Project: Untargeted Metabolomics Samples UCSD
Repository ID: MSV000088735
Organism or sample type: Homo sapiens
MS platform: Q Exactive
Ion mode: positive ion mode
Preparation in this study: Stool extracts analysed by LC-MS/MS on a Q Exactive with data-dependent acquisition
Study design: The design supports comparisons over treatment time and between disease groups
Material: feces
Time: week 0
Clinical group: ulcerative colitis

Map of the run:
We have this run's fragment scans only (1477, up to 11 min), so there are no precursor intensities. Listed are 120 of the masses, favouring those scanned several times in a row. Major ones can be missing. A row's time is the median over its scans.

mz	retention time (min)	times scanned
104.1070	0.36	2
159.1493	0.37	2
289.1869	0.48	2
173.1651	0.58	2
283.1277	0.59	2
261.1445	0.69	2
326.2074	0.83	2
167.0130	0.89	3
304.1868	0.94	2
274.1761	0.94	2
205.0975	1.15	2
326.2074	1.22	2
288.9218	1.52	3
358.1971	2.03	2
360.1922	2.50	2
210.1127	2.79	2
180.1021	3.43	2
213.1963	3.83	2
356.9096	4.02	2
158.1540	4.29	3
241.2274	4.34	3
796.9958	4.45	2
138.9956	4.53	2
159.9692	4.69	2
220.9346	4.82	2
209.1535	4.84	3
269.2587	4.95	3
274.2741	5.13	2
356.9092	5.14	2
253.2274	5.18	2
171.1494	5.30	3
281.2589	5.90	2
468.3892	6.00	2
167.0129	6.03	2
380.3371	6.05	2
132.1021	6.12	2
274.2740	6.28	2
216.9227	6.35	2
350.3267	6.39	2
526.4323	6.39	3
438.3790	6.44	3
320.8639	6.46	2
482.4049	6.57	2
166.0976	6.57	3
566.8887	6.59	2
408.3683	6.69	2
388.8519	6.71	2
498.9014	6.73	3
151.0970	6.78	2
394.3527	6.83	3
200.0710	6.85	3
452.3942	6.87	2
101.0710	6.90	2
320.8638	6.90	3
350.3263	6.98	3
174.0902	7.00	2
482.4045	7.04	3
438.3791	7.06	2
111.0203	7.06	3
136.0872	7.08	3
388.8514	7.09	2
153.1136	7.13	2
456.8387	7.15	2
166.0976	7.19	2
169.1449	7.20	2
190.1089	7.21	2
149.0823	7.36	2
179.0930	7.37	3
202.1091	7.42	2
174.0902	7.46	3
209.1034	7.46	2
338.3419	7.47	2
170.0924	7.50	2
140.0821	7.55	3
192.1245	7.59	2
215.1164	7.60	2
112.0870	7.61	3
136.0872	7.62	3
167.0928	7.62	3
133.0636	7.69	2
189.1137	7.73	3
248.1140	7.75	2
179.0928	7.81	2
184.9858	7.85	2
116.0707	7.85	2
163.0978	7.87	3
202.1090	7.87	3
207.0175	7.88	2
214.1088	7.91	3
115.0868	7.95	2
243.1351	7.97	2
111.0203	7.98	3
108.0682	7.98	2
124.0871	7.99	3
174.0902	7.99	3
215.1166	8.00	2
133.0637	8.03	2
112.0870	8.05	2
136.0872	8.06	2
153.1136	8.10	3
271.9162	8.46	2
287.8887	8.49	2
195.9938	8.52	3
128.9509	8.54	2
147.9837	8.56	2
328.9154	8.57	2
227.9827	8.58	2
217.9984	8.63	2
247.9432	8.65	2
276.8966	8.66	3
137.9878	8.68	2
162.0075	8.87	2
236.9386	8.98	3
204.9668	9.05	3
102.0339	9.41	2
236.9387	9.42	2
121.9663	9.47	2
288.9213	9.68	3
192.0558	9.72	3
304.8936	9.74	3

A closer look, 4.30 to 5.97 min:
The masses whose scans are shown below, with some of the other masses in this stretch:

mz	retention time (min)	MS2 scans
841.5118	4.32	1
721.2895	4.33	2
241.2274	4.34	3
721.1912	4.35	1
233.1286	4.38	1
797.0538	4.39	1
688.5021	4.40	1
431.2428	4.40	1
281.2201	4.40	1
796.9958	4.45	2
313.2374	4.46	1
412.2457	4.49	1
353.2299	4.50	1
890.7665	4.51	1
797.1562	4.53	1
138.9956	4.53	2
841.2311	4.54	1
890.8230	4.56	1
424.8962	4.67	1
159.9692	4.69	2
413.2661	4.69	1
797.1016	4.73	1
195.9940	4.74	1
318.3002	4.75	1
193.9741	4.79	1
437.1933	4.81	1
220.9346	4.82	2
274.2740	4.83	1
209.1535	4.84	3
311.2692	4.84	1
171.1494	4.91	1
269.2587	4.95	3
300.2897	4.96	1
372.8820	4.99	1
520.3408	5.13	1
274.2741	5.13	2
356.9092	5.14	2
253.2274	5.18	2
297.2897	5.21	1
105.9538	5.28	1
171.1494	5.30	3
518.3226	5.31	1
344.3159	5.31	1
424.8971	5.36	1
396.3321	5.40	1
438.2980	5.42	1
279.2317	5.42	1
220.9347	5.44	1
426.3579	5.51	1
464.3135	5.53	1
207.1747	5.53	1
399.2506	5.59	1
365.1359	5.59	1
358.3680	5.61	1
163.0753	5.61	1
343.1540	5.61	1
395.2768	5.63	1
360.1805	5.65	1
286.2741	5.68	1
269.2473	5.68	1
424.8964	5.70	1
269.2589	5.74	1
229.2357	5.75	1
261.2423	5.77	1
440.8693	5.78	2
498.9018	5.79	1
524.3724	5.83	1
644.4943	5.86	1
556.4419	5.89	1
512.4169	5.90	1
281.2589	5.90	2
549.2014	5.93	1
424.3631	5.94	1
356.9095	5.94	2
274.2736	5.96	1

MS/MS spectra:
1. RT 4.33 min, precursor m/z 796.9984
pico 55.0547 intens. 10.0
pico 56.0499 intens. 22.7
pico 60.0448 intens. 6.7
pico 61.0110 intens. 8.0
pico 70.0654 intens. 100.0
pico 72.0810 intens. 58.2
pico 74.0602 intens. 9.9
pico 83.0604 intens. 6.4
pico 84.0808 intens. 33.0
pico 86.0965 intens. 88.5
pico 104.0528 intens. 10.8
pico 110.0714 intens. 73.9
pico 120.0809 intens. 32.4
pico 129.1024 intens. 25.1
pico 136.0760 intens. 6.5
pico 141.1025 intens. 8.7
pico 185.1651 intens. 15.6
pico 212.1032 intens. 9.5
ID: Small ions: 141.1025 C7H13N2O+, 136.0760 C8H10NO+, 129.1024 C6H13N2O+, 120.0809 C8H10N+, 110.0714 C5H8N3+, 86.0965 C5H12N+, 84.0808 C5H10N+, 83.0604 C4H7N2+, 74.0602 C3H8NO+, 72.0810 C4H10N+, 70.0654 C4H8N+, 60.0448 C2H6NO+, 56.0499 C3H6N+, 55.0547 C4H7+. Often a marker: 120.0809 (phenylalanine immonium), 110.0714 (histidine immonium), 86.0965 (leucine or isoleucine immonium); isomers are possible.

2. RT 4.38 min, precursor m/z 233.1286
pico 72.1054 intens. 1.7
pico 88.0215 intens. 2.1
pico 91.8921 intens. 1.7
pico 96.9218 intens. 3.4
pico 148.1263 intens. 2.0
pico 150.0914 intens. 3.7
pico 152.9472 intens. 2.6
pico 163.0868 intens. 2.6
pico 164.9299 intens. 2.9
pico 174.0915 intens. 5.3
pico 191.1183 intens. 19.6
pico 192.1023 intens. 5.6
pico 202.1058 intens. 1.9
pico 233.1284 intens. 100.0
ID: The ion is C13H17N2O2+. A better scan would help confirm this. (p = 0.94).
Peak formulas, by exact mass:
m/z 233.1284 C13H17N2O2+ precursor
m/z 192.1023 C11H14NO2+ (C2H3N lost)
m/z 191.1183 C11H15N2O+ (C2H2O lost)
m/z 174.0915 C11H12NO+ (C2H5NO lost)
m/z 163.0868 C9H11N2O+ (C4H6O lost)
m/z 150.0914 C9H12NO+ (C4H5NO lost)

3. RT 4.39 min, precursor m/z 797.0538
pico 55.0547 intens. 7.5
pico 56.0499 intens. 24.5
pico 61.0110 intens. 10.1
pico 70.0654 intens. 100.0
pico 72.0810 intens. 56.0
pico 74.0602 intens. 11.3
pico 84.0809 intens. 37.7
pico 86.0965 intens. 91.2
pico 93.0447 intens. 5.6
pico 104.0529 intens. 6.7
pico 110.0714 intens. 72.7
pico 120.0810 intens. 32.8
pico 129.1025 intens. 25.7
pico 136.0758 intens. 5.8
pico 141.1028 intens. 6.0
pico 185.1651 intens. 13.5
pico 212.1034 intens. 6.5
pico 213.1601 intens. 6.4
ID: Small ions: 141.1028 C7H13N2O+, 136.0758 C8H10NO+, 129.1025 C6H13N2O+, 120.0810 C8H10N+, 110.0714 C5H8N3+, 93.0447 C5H5N2+, 86.0965 C5H12N+, 84.0809 C5H10N+, 74.0602 C3H8NO+, 72.0810 C4H10N+, 70.0654 C4H8N+, 56.0499 C3H6N+, 55.0547 C4H7+. Often a marker: 120.0810 (phenylalanine immonium), 110.0714 (histidine immonium), 86.0965 (leucine or isoleucine immonium); isomers are possible.

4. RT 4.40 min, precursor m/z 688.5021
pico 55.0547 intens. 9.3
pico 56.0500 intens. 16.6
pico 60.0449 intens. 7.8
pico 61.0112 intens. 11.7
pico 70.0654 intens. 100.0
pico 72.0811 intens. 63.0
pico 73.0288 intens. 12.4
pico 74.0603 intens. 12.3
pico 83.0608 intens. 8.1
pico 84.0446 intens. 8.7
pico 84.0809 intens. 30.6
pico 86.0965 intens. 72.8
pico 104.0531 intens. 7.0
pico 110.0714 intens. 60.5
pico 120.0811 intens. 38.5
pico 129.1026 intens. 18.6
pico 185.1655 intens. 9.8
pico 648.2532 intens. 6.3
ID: Small ions: 129.1026 C6H13N2O+, 120.0811 C8H10N+, 110.0714 C5H8N3+, 86.0965 C5H12N+, 84.0809 C5H10N+, 84.0446 C4H6NO+, 83.0608 C4H7N2+, 74.0603 C3H8NO+, 73.0288 C3H5O2+, 72.0811 C4H10N+, 70.0654 C4H8N+, 60.0449 C2H6NO+, 55.0547 C4H7+. Often a marker: 120.0811 (phenylalanine immonium), 110.0714 (histidine immonium), 86.0965 (leucine or isoleucine immonium); isomers are possible.

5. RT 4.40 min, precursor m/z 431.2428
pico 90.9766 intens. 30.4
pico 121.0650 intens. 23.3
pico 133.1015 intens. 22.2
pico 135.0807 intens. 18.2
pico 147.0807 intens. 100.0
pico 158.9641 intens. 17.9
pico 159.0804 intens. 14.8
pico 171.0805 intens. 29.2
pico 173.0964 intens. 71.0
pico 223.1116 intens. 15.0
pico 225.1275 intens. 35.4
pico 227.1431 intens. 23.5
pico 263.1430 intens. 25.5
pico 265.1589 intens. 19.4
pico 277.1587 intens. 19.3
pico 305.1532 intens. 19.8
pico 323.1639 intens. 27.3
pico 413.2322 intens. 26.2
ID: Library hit: Budesonide; C25H34O6; [M+H]+; CCCC1OC2CC3C4CCC5=CC(=O)C=CC5(C)C4C(O)CC3(C)C2(C(=O)CO)O1. Could also be CCCC1OC2CC3C4CC=C5CC(=O)C=CC5(C)C4C(O)CC3(C)C2(C(=O)CO)O1. Belongs to Lipids and lipid-like molecules / Steroids and steroid derivatives.
Peak formulas, by exact mass:
m/z 413.2322 C25H33O5+ (H2O lost)
m/z 265.1589 C19H21O+
m/z 227.1431 C16H19O+
m/z 225.1275 C16H17O+
m/z 223.1116 C16H15O+
m/z 173.0964 C12H13O+
m/z 171.0805 C12H11O+
m/z 159.0804 C11H11O+
m/z 147.0807 C10H11O+
m/z 135.0807 C9H11O+
m/z 121.0650 C8H9O+

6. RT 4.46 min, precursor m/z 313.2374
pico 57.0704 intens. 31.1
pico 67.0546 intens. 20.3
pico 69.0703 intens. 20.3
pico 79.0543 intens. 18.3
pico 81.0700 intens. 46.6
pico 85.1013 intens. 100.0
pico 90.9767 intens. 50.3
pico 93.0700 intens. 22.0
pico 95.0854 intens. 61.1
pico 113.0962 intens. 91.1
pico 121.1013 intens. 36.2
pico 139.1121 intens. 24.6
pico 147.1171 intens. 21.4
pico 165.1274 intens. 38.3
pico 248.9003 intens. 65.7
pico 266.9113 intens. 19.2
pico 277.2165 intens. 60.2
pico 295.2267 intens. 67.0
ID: The ion is C18H33O4+. (p = 0.99).
Peak formulas, by exact mass:
m/z 295.2267 C18H31O3+ (H2O lost)
m/z 277.2165 C18H29O2+ (2 H2O lost)
m/z 165.1274 C11H17O+
m/z 147.1171 C11H15+
m/z 139.1121 C9H15O+
m/z 121.1013 C9H13+
m/z 113.0962 C7H13O+
m/z 95.0854 C7H11+
m/z 93.0700 C7H9+
m/z 85.1013 C6H13+
m/z 81.0700 C6H9+
m/z 79.0543 C6H7+
m/z 69.0703 C5H9+
m/z 67.0546 C5H7+
m/z 57.0704 C4H9+
Candidates for C18H32O4 [M+H]+, with the chance of each:
10,12-dioxooctadecanoic acid, CCCCCCC(=O)CC(=O)CCCCCCCCC(=O)O 13%
something else 87%

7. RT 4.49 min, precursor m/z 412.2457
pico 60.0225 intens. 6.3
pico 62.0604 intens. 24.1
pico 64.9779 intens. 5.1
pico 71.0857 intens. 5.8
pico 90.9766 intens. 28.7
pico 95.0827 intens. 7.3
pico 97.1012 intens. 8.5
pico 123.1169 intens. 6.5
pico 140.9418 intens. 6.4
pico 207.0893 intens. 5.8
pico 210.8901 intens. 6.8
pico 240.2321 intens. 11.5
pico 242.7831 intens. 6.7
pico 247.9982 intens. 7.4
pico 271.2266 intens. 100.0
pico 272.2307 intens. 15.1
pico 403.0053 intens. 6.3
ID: Level 3: LPE 13:0 | C18H38NO7P | [M+H]+.
Peak formulas, by exact mass:
m/z 271.2266 C16H31O3+
m/z 240.2321 C15H30NO+
m/z 123.1169 C9H15+
m/z 97.1012 C7H13+
m/z 71.0857 C5H11+
m/z 62.0604 C2H8NO+

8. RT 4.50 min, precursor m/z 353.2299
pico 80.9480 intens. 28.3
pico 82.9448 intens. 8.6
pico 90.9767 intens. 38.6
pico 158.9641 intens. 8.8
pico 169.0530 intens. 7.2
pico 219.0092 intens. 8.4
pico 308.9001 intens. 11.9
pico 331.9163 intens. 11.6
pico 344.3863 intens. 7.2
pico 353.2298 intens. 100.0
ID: Ion formula probably C18H34NaO5+. This ion alone may not settle the call.

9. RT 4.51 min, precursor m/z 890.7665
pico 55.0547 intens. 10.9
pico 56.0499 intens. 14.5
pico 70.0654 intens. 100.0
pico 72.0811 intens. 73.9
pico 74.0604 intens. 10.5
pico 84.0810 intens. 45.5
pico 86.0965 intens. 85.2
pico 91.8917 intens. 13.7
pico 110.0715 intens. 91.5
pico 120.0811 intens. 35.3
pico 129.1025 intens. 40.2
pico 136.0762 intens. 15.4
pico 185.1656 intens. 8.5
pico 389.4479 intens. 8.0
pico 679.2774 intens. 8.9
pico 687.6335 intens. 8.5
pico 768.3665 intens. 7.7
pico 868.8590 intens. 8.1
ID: Small ions: 136.0762 C8H10NO+, 129.1025 C6H13N2O+, 120.0811 C8H10N+, 110.0715 C5H8N3+, 86.0965 C5H12N+, 84.0810 C5H10N+, 74.0604 C3H8NO+, 72.0811 C4H10N+, 70.0654 C4H8N+, 56.0499 C3H6N+, 55.0547 C4H7+. Often a marker: 136.0762 (tyrosine immonium), 120.0811 (phenylalanine immonium), 110.0715 (histidine immonium); isomers are possible.

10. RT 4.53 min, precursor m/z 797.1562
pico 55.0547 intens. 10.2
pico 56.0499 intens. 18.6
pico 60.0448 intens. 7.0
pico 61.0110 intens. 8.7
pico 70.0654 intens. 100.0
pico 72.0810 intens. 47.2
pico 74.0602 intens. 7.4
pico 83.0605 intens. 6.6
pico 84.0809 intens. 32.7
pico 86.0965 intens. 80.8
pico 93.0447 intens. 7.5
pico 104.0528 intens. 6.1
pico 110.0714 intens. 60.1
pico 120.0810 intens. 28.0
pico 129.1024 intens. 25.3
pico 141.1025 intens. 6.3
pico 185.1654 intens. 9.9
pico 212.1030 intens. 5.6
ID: Small ions: 141.1025 C7H13N2O+, 129.1024 C6H13N2O+, 120.0810 C8H10N+, 110.0714 C5H8N3+, 93.0447 C5H5N2+, 86.0965 C5H12N+, 84.0809 C5H10N+, 83.0605 C4H7N2+, 74.0602 C3H8NO+, 72.0810 C4H10N+, 70.0654 C4H8N+, 60.0448 C2H6NO+, 56.0499 C3H6N+, 55.0547 C4H7+. Often a marker: 120.0810 (phenylalanine immonium), 110.0714 (histidine immonium), 86.0965 (leucine or isoleucine immonium); isomers are possible.

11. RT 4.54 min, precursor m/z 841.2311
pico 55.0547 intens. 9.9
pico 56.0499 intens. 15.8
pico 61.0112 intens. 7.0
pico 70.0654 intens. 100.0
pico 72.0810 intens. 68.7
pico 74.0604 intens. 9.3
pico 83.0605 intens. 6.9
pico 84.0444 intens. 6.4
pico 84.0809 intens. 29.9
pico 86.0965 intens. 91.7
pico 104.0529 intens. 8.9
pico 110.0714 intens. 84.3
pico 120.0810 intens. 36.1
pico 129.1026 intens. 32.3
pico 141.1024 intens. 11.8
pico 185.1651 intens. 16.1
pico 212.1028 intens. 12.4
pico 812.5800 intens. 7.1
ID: Small ions: 141.1024 C7H13N2O+, 129.1026 C6H13N2O+, 120.0810 C8H10N+, 110.0714 C5H8N3+, 86.0965 C5H12N+, 84.0809 C5H10N+, 84.0444 C4H6NO+, 83.0605 C4H7N2+, 74.0604 C3H8NO+, 72.0810 C4H10N+, 70.0654 C4H8N+, 56.0499 C3H6N+, 55.0547 C4H7+. Often a marker: 120.0810 (phenylalanine immonium), 110.0714 (histidine immonium), 86.0965 (leucine or isoleucine immonium); isomers are possible.

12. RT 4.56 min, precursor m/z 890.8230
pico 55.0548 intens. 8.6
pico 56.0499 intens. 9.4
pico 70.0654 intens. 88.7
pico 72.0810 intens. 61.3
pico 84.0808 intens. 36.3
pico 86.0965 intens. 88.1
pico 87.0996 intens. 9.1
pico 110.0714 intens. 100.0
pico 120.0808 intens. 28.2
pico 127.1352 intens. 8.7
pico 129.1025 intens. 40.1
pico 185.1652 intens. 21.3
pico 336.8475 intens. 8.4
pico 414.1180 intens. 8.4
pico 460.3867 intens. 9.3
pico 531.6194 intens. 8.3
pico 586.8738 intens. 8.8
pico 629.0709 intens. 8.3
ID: Small ions: 129.1025 C6H13N2O+, 120.0808 C8H10N+, 110.0714 C5H8N3+, 86.0965 C5H12N+, 84.0808 C5H10N+, 72.0810 C4H10N+, 70.0654 C4H8N+, 56.0499 C3H6N+. Often a marker: 120.0808 (phenylalanine immonium), 110.0714 (histidine immonium), 86.0965 (leucine or isoleucine immonium); isomers are possible.

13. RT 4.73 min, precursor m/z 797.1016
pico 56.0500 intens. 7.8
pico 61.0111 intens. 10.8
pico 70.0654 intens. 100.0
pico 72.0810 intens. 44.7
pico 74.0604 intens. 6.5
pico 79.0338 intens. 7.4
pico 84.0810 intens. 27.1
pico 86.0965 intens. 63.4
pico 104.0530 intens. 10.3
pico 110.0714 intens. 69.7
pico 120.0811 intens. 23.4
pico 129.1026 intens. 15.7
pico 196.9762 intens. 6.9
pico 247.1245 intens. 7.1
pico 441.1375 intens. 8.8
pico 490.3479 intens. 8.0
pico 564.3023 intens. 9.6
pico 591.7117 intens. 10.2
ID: Small ions: 129.1026 C6H13N2O+, 120.0811 C8H10N+, 110.0714 C5H8N3+, 86.0965 C5H12N+, 84.0810 C5H10N+, 74.0604 C3H8NO+, 72.0810 C4H10N+, 70.0654 C4H8N+, 56.0500 C3H6N+. Often a marker: 120.0811 (phenylalanine immonium), 110.0714 (histidine immonium), 86.0965 (leucine or isoleucine immonium); isomers are possible.

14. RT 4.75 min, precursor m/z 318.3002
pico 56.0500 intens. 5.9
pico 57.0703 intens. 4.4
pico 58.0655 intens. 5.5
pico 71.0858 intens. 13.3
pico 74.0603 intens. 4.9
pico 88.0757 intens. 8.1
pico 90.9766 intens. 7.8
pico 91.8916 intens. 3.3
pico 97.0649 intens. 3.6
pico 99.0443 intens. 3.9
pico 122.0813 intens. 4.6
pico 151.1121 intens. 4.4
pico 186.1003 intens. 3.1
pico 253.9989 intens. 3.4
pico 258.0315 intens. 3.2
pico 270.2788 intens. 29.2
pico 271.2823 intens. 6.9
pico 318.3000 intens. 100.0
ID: The ion is C18H40NO3+. (p = 0.93).
Peak formulas, by exact mass:
m/z 318.3000 C18H40NO3+ precursor
m/z 270.2788 C17H36NO+ (CH4O2 lost)
m/z 151.1121 C10H15O+
m/z 122.0813 C4H12NO3+
m/z 99.0443 C5H7O2+
m/z 97.0649 C6H9O+
m/z 88.0757 C4H10NO+
m/z 74.0603 C3H8NO+
m/z 71.0858 C5H11+
m/z 58.0655 C3H8N+
m/z 57.0703 C4H9+
m/z 56.0500 C3H6N+
Candidates for C18H36O3 [M+NH4]+, with the chance of each:
2-hydroxyoctadecanoate, CCCCCCCCCCCCCCCCC(O)C(=O)O 10%
10(S)-Hydroxyoctadecanoic acid, CCCCCCCCC(O)CCCCCCCCC(=O)O 6%
7-hydroxyoctadecanoic acid, CCCCCCCCCCCC(O)CCCCCC(=O)O 3%
something else 81%

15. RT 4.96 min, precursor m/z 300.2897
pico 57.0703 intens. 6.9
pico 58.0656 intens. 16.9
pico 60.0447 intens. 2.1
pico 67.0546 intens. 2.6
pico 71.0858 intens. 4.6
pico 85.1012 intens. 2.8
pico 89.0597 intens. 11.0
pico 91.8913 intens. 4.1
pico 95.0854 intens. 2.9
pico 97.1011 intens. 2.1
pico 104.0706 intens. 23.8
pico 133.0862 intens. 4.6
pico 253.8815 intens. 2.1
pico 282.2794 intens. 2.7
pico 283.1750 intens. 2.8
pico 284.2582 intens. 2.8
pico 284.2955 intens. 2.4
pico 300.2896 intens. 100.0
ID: The ion is C18H38NO2+. (p = 1.00).
Peak formulas, by exact mass:
m/z 300.2896 C18H38NO2+ precursor
m/z 284.2582 C17H34NO2+ (CH4 lost)
m/z 282.2794 C18H36NO+ (H2O lost)
m/z 104.0706 C4H10NO2+
m/z 97.1011 C7H13+
m/z 95.0854 C7H11+
m/z 85.1012 C6H13+
m/z 71.0858 C5H11+
m/z 67.0546 C5H7+
m/z 60.0447 C2H6NO+
m/z 58.0656 C3H8N+
m/z 57.0703 C4H9+

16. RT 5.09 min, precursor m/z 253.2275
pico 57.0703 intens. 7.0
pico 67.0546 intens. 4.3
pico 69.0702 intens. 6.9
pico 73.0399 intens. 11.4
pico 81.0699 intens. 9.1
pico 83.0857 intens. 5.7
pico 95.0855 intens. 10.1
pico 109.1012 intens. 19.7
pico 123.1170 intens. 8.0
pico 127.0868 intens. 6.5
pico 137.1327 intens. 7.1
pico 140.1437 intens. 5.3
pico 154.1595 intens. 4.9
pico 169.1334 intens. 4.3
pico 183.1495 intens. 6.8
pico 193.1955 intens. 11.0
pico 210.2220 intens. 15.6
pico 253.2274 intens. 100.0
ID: Ion formula probably C15H29N2O+. (p = 0.88).
Peak formulas, by exact mass:
m/z 253.2274 C15H29N2O+ precursor
m/z 210.2220 C14H28N+ (HNCO lost)
m/z 193.1955 C14H25+ (CH4N2O lost)
m/z 183.1495 C10H19N2O+ (C5H10 lost)
m/z 169.1334 C9H17N2O+ (C6H12 lost)
m/z 154.1595 C10H20N+ (C5H9NO lost)
m/z 140.1437 C9H18N+
m/z 137.1327 C10H17+
m/z 127.0868 C6H11N2O+
m/z 123.1170 C9H15+
m/z 109.1012 C8H13+
m/z 95.0855 C7H11+
m/z 83.0857 C6H11+
m/z 81.0699 C6H9+
m/z 73.0399 C2H5N2O+
m/z 69.0702 C5H9+
m/z 67.0546 C5H7+
m/z 57.0703 C4H9+

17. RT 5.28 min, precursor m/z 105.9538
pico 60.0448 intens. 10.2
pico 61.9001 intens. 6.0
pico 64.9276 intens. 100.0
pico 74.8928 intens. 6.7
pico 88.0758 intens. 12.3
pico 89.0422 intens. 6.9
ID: No annotation.

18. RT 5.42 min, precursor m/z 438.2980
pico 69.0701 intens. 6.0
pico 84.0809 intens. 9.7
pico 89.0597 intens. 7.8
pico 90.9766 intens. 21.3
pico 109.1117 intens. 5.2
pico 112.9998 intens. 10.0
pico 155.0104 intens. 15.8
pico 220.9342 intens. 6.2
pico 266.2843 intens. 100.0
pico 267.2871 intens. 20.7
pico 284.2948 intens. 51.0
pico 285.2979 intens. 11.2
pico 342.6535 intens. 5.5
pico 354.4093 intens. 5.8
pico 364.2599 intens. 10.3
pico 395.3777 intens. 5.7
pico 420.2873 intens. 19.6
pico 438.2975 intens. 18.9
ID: C21H44NO6P, [M+H]+: LPE O-16:1 or an isomer (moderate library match).
Peak formulas, by exact mass:
m/z 438.2975 C21H45NO6P+ precursor
m/z 420.2873 C21H43NO5P+ (H2O lost)
m/z 284.2948 C18H38NO+
m/z 266.2843 C18H36N+
m/z 155.0104 C3H8O5P+
m/z 84.0809 C5H10N+

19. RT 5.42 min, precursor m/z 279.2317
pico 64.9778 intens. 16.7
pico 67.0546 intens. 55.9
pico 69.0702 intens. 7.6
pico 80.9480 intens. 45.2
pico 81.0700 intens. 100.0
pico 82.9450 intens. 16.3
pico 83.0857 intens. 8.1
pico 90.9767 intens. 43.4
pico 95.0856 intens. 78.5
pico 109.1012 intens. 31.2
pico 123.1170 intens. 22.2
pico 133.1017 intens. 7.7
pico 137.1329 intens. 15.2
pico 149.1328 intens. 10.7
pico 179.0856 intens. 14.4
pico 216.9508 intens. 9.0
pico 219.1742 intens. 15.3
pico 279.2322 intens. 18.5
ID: The ion is C18H31O2+. (p = 1.00). Class: Fatty Acyls.
Peak formulas, by exact mass:
m/z 279.2322 C18H31O2+ precursor
m/z 219.1742 C15H23O+ (C3H8O lost)
m/z 149.1328 C11H17+
m/z 137.1329 C10H17+
m/z 133.1017 C10H13+
m/z 123.1170 C9H15+
m/z 109.1012 C8H13+
m/z 95.0856 C7H11+
m/z 83.0857 C6H11+
m/z 81.0700 C6H9+
m/z 69.0702 C5H9+
m/z 67.0546 C5H7+

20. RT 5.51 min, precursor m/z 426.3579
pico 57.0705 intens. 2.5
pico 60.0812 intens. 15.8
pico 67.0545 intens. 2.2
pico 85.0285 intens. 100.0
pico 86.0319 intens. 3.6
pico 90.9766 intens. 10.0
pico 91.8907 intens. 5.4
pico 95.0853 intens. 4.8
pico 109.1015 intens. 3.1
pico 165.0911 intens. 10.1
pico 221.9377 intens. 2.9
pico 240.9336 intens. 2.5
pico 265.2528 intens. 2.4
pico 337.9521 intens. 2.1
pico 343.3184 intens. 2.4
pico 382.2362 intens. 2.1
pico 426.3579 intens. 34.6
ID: The ion is C25H48NO4+. (p = 1.00). Class: Fatty Acyls.
Peak formulas, by exact mass:
m/z 426.3579 C25H48NO4+ precursor
m/z 165.0911 C10H13O2+
m/z 95.0853 C7H11+
m/z 85.0285 C4H5O2+
m/z 60.0812 C3H10N+

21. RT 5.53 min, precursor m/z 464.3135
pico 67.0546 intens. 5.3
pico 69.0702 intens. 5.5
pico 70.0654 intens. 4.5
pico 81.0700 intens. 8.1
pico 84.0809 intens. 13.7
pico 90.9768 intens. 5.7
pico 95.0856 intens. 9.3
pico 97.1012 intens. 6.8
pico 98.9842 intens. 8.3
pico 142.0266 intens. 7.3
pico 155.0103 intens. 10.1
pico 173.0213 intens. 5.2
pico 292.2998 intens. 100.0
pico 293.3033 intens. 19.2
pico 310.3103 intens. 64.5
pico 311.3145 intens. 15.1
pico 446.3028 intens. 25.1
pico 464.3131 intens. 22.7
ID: Ion C23H47NO6P+, likely [M+H]+ of C23H46NO6P; structure open. (p = 0.96). Class: Glycerophospholipids.
Peak formulas, by exact mass:
m/z 464.3131 C23H47NO6P+ precursor
m/z 446.3028 C23H45NO5P+ (H2O lost)
m/z 310.3103 C20H40NO+
m/z 292.2998 C20H38N+
m/z 173.0213 C3H10O6P+
m/z 155.0103 C3H8O5P+
m/z 142.0266 C2H9NO4P+
m/z 98.9842 H4O4P+
m/z 97.1012 C7H13+
m/z 95.0856 C7H11+
m/z 84.0809 C5H10N+
m/z 81.0700 C6H9+
m/z 70.0654 C4H8N+
m/z 69.0702 C5H9+
m/z 67.0546 C5H7+
Candidates for C23H46NO6P [M+H]+, with the chance of each:
CCCCCC=CCC=CCCCCCCCCNCCOP(=O)(O)OCC(O)CO (in silico) 13%
something else 87%

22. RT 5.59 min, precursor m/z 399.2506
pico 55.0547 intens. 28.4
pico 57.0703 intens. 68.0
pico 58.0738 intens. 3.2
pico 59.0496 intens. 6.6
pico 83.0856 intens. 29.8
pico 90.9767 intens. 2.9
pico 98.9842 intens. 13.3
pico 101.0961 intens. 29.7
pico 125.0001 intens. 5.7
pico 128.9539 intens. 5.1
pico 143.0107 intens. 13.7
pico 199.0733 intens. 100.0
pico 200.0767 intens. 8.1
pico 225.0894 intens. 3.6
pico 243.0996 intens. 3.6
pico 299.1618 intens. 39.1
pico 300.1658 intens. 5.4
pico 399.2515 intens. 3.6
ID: [M+H]+ of C18H39O7P: Tri(butoxyethyl)phosphate, CCCCOCCOP(=O)(OCCOCCCC)OCCOCCCC. (p = 0.96). Class: Organic phosphoric acids and derivatives.
Peak formulas, by exact mass:
m/z 399.2515 C18H40O7P+ precursor
m/z 299.1618 C12H28O6P+ (*OP(=O)(OCCOCCCC)OCCOCCCC)
m/z 199.0733 C6H16O5P+
m/z 143.0107 C2H8O5P+
m/z 125.0001 C2H6O4P+
m/z 101.0961 C6H13O+ (*CCOCCCC)
m/z 98.9842 H4O4P+
m/z 83.0856 C6H11+
m/z 59.0496 C3H7O+
m/z 57.0703 C4H9+ (*CCCC)
m/z 55.0547 C4H7+
Candidates for C18H39O7P [M+H]+, with the chance of each:
Tri(butoxyethyl)phosphate, CCCCOCCOP(=O)(OCCOCCCC)OCCOCCCC 96%
something else 4%

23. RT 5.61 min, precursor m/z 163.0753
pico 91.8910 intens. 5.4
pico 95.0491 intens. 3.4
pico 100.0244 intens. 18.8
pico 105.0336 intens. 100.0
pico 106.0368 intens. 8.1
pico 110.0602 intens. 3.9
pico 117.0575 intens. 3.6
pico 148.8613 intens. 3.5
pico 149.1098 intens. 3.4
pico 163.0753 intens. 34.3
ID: The ion is C10H11O2+. Possibly formed in the source. (p = 1.00).
Peak formulas, by exact mass:
m/z 163.0753 C10H11O2+ precursor
m/z 105.0336 C7H5O+ (C3H6O lost)

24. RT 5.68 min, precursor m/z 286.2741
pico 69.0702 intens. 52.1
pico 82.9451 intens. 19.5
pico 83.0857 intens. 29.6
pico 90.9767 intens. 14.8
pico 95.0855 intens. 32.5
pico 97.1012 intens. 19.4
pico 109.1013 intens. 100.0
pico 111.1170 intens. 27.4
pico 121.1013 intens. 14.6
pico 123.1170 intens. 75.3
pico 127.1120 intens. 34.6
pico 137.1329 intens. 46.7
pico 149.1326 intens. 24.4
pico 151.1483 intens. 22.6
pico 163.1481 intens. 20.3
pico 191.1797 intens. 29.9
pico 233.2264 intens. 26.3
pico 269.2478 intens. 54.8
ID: Ion C17H36NO2+, likely [M+NH4]+ of C17H32O2; structure open. (p = 0.95).
Peak formulas, by exact mass:
m/z 269.2478 C17H33O2+ (NH3 lost)
m/z 233.2264 C17H29+ (2 H2O + NH3 lost)
m/z 191.1797 C14H23+
m/z 151.1483 C11H19+
m/z 149.1326 C11H17+
m/z 137.1329 C10H17+
m/z 127.1120 C8H15O+
m/z 123.1170 C9H15+
m/z 121.1013 C9H13+
m/z 111.1170 C8H15+
m/z 109.1013 C8H13+
m/z 97.1012 C7H13+
m/z 95.0855 C7H11+
m/z 83.0857 C6H11+
m/z 69.0702 C5H9+

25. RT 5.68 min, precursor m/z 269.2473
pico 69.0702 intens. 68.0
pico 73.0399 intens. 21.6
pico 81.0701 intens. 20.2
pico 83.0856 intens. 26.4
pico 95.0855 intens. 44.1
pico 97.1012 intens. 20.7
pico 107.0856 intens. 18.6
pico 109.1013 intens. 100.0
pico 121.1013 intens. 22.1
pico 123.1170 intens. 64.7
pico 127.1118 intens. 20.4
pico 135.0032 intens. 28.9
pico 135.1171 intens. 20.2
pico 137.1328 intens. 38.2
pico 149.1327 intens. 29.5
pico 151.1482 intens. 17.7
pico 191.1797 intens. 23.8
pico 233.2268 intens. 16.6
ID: Elutes with scan 24, and together they fit one molecule, C17H32O2, as [M+NH4]+ there and [M+H]+ here. The ion is then C17H33O2+.
Peak formulas, by exact mass:
m/z 233.2268 C17H29+ (2 H2O lost)
m/z 191.1797 C14H23+
m/z 151.1482 C11H19+
m/z 137.1328 C10H17+
m/z 135.1171 C10H15+
m/z 127.1118 C8H15O+
m/z 123.1170 C9H15+
m/z 121.1013 C9H13+
m/z 109.1013 C8H13+
m/z 107.0856 C8H11+
m/z 97.1012 C7H13+
m/z 95.0855 C7H11+
m/z 83.0856 C6H11+
m/z 81.0701 C6H9+
m/z 69.0702 C5H9+

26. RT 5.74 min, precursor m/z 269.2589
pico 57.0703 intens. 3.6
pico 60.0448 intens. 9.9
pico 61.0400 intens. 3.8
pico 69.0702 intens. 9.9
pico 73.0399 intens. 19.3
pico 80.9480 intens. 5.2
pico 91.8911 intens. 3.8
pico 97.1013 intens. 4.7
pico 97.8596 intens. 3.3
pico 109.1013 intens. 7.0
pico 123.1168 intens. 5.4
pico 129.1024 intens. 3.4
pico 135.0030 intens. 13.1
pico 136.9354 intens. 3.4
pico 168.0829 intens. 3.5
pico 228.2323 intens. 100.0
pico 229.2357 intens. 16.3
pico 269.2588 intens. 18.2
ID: The ion is C16H33N2O+. This ion alone may not settle the call. (p = 0.91).
Peak formulas, by exact mass:
m/z 269.2588 C16H33N2O+ precursor
m/z 228.2323 C14H30NO+ (C2H3N lost)
m/z 123.1168 C9H15+
m/z 109.1013 C8H13+
m/z 97.1013 C7H13+
m/z 73.0399 C2H5N2O+
m/z 69.0702 C5H9+
m/z 60.0448 C2H6NO+

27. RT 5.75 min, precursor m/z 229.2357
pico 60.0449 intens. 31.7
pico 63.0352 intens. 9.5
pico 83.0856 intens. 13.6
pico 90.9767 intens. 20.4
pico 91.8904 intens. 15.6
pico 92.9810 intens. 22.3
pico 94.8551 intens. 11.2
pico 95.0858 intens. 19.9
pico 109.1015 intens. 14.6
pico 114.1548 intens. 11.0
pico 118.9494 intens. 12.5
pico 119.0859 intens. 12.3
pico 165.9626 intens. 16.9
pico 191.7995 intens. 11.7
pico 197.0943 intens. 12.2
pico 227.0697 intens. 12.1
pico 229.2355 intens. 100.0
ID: Ion formula probably C14H30NO+. What was isolated is the M+1 isotope of that ion.

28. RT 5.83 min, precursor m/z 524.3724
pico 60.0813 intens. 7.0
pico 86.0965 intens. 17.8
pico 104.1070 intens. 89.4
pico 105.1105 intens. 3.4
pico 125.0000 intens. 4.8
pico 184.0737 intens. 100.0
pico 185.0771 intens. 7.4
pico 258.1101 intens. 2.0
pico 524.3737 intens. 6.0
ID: Level 3: LPC 18:0 | C26H54NO7P | [M+H]+.
Peak formulas, by exact mass:
m/z 524.3737 C26H55NO7P+ precursor
m/z 184.0737 C5H15NO4P+
m/z 125.0000 C2H6O4P+
m/z 104.1070 C5H14NO+
m/z 86.0965 C5H12N+
m/z 60.0813 C3H10N+

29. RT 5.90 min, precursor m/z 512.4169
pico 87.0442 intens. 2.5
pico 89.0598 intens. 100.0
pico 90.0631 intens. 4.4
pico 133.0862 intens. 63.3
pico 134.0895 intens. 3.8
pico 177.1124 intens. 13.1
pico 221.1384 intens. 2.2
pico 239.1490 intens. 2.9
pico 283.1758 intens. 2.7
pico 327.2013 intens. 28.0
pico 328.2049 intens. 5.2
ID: Ion C26H58NO8+, likely [M+NH4]+ of C26H54O8; structure open. (p = 0.96). Class: Organooxygen compounds.
Peak formulas, by exact mass:
m/z 327.2013 C14H31O8+
m/z 177.1124 C8H17O4+
m/z 133.0862 C6H13O3+
m/z 89.0598 C4H9O2+

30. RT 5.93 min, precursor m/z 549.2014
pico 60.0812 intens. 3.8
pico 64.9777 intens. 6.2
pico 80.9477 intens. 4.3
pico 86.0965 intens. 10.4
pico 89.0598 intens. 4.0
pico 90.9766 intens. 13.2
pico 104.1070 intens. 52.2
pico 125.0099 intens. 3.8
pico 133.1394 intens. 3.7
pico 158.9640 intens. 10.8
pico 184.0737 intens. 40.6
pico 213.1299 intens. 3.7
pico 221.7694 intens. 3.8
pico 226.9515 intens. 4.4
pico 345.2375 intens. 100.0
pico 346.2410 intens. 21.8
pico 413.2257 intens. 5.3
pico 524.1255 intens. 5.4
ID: Small ions: 104.1070 C5H14NO+, 86.0965 C5H12N+. Often a marker: 104.1070 (choline); isomers are possible.

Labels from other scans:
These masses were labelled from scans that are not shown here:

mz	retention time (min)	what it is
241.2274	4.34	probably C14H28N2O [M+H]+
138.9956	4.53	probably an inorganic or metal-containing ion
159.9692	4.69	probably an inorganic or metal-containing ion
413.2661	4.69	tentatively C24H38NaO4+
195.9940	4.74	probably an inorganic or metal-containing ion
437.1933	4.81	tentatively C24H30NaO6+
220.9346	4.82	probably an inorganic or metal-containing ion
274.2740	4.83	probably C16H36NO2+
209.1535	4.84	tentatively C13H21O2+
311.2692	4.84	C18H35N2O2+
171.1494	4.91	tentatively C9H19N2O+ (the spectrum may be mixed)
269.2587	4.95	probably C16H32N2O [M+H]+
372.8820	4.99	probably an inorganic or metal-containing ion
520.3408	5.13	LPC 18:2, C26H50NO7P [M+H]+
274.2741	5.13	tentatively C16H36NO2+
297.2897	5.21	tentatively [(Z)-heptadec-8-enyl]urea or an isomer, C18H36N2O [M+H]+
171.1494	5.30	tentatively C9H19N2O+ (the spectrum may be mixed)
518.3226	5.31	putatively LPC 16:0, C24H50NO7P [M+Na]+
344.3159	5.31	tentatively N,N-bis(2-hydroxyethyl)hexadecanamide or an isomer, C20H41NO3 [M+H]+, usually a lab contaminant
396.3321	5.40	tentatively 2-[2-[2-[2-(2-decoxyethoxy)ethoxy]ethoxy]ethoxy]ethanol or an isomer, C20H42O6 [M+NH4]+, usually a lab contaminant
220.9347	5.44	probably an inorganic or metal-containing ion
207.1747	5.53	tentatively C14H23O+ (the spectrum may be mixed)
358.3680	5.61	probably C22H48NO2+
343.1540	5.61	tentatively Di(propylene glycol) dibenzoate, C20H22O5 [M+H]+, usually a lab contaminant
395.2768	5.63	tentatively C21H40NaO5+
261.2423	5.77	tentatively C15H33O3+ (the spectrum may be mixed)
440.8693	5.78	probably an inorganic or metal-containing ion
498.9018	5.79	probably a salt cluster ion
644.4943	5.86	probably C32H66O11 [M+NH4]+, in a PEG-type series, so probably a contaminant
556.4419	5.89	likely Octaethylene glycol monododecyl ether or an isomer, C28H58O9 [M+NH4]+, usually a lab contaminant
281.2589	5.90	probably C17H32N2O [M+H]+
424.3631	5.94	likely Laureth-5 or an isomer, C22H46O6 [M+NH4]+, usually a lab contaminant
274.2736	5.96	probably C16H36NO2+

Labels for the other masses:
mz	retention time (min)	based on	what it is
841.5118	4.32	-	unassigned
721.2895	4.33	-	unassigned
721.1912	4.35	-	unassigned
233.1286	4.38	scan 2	probably C13H17N2O2+
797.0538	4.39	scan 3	unassigned
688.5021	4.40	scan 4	unassigned
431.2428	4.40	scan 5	putatively Budesonide or an isomer, C25H34O6 [M+H]+
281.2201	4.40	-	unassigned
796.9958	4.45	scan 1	unassigned
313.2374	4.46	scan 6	C18H33O4+
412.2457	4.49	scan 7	LPE 13:0, C18H38NO7P [M+H]+
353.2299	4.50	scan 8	tentatively C18H34NaO5+
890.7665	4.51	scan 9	unassigned
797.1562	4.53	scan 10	unassigned
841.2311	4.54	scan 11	unassigned
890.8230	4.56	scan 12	unassigned
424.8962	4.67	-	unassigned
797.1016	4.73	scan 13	unassigned
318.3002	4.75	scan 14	C18H40NO3+
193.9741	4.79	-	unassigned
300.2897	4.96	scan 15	C18H38NO2+
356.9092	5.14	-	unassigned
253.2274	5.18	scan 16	tentatively C15H29N2O+
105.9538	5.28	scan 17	unassigned
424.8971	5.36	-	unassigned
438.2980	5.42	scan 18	tentatively LPE O-16:1 or an isomer, C21H44NO6P [M+H]+
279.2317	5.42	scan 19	C18H31O2+
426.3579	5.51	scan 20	C25H48NO4+
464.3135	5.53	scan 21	probably C23H46NO6P [M+H]+
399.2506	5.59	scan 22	Tri(butoxyethyl)phosphate, C18H39O7P [M+H]+, usually a lab contaminant
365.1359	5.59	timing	probably [M+Na]+ of the molecule that gives 343.1540 (tentatively Di(propylene glycol) dibenzoate), usually a lab contaminant
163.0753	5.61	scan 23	C10H11O2+
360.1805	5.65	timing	probably [M+NH4]+ of the molecule that gives 343.1540 (tentatively Di(propylene glycol) dibenzoate), usually a lab contaminant
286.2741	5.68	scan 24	probably C17H32O2 [M+NH4]+
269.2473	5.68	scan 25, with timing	probably [M+H]+ of the molecule that gives 286.2741 (C17H32O2)
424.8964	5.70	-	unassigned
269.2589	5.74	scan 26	probably C16H33N2O+
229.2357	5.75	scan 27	perhaps an isotope peak of C14H30NO+
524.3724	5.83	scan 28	LPC 18:0, C26H54NO7P [M+H]+
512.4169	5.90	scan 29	probably C26H54O8 [M+NH4]+, in a PEG-type series, so probably a contaminant
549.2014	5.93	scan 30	unassigned
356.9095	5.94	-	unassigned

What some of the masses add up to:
- At 5.61 min, 3 masses probably come from one molecule, tentatively Di(propylene glycol) dibenzoate (C20H22O5), usually a lab contaminant: 343.1540 [M+H]+, 365.1359 [M+Na]+ and 360.1805 [M+NH4]+.
- At 5.68 min, 2 masses probably come from one molecule, C17H32O2: 286.2741 [M+NH4]+ and 269.2473 [M+H]+.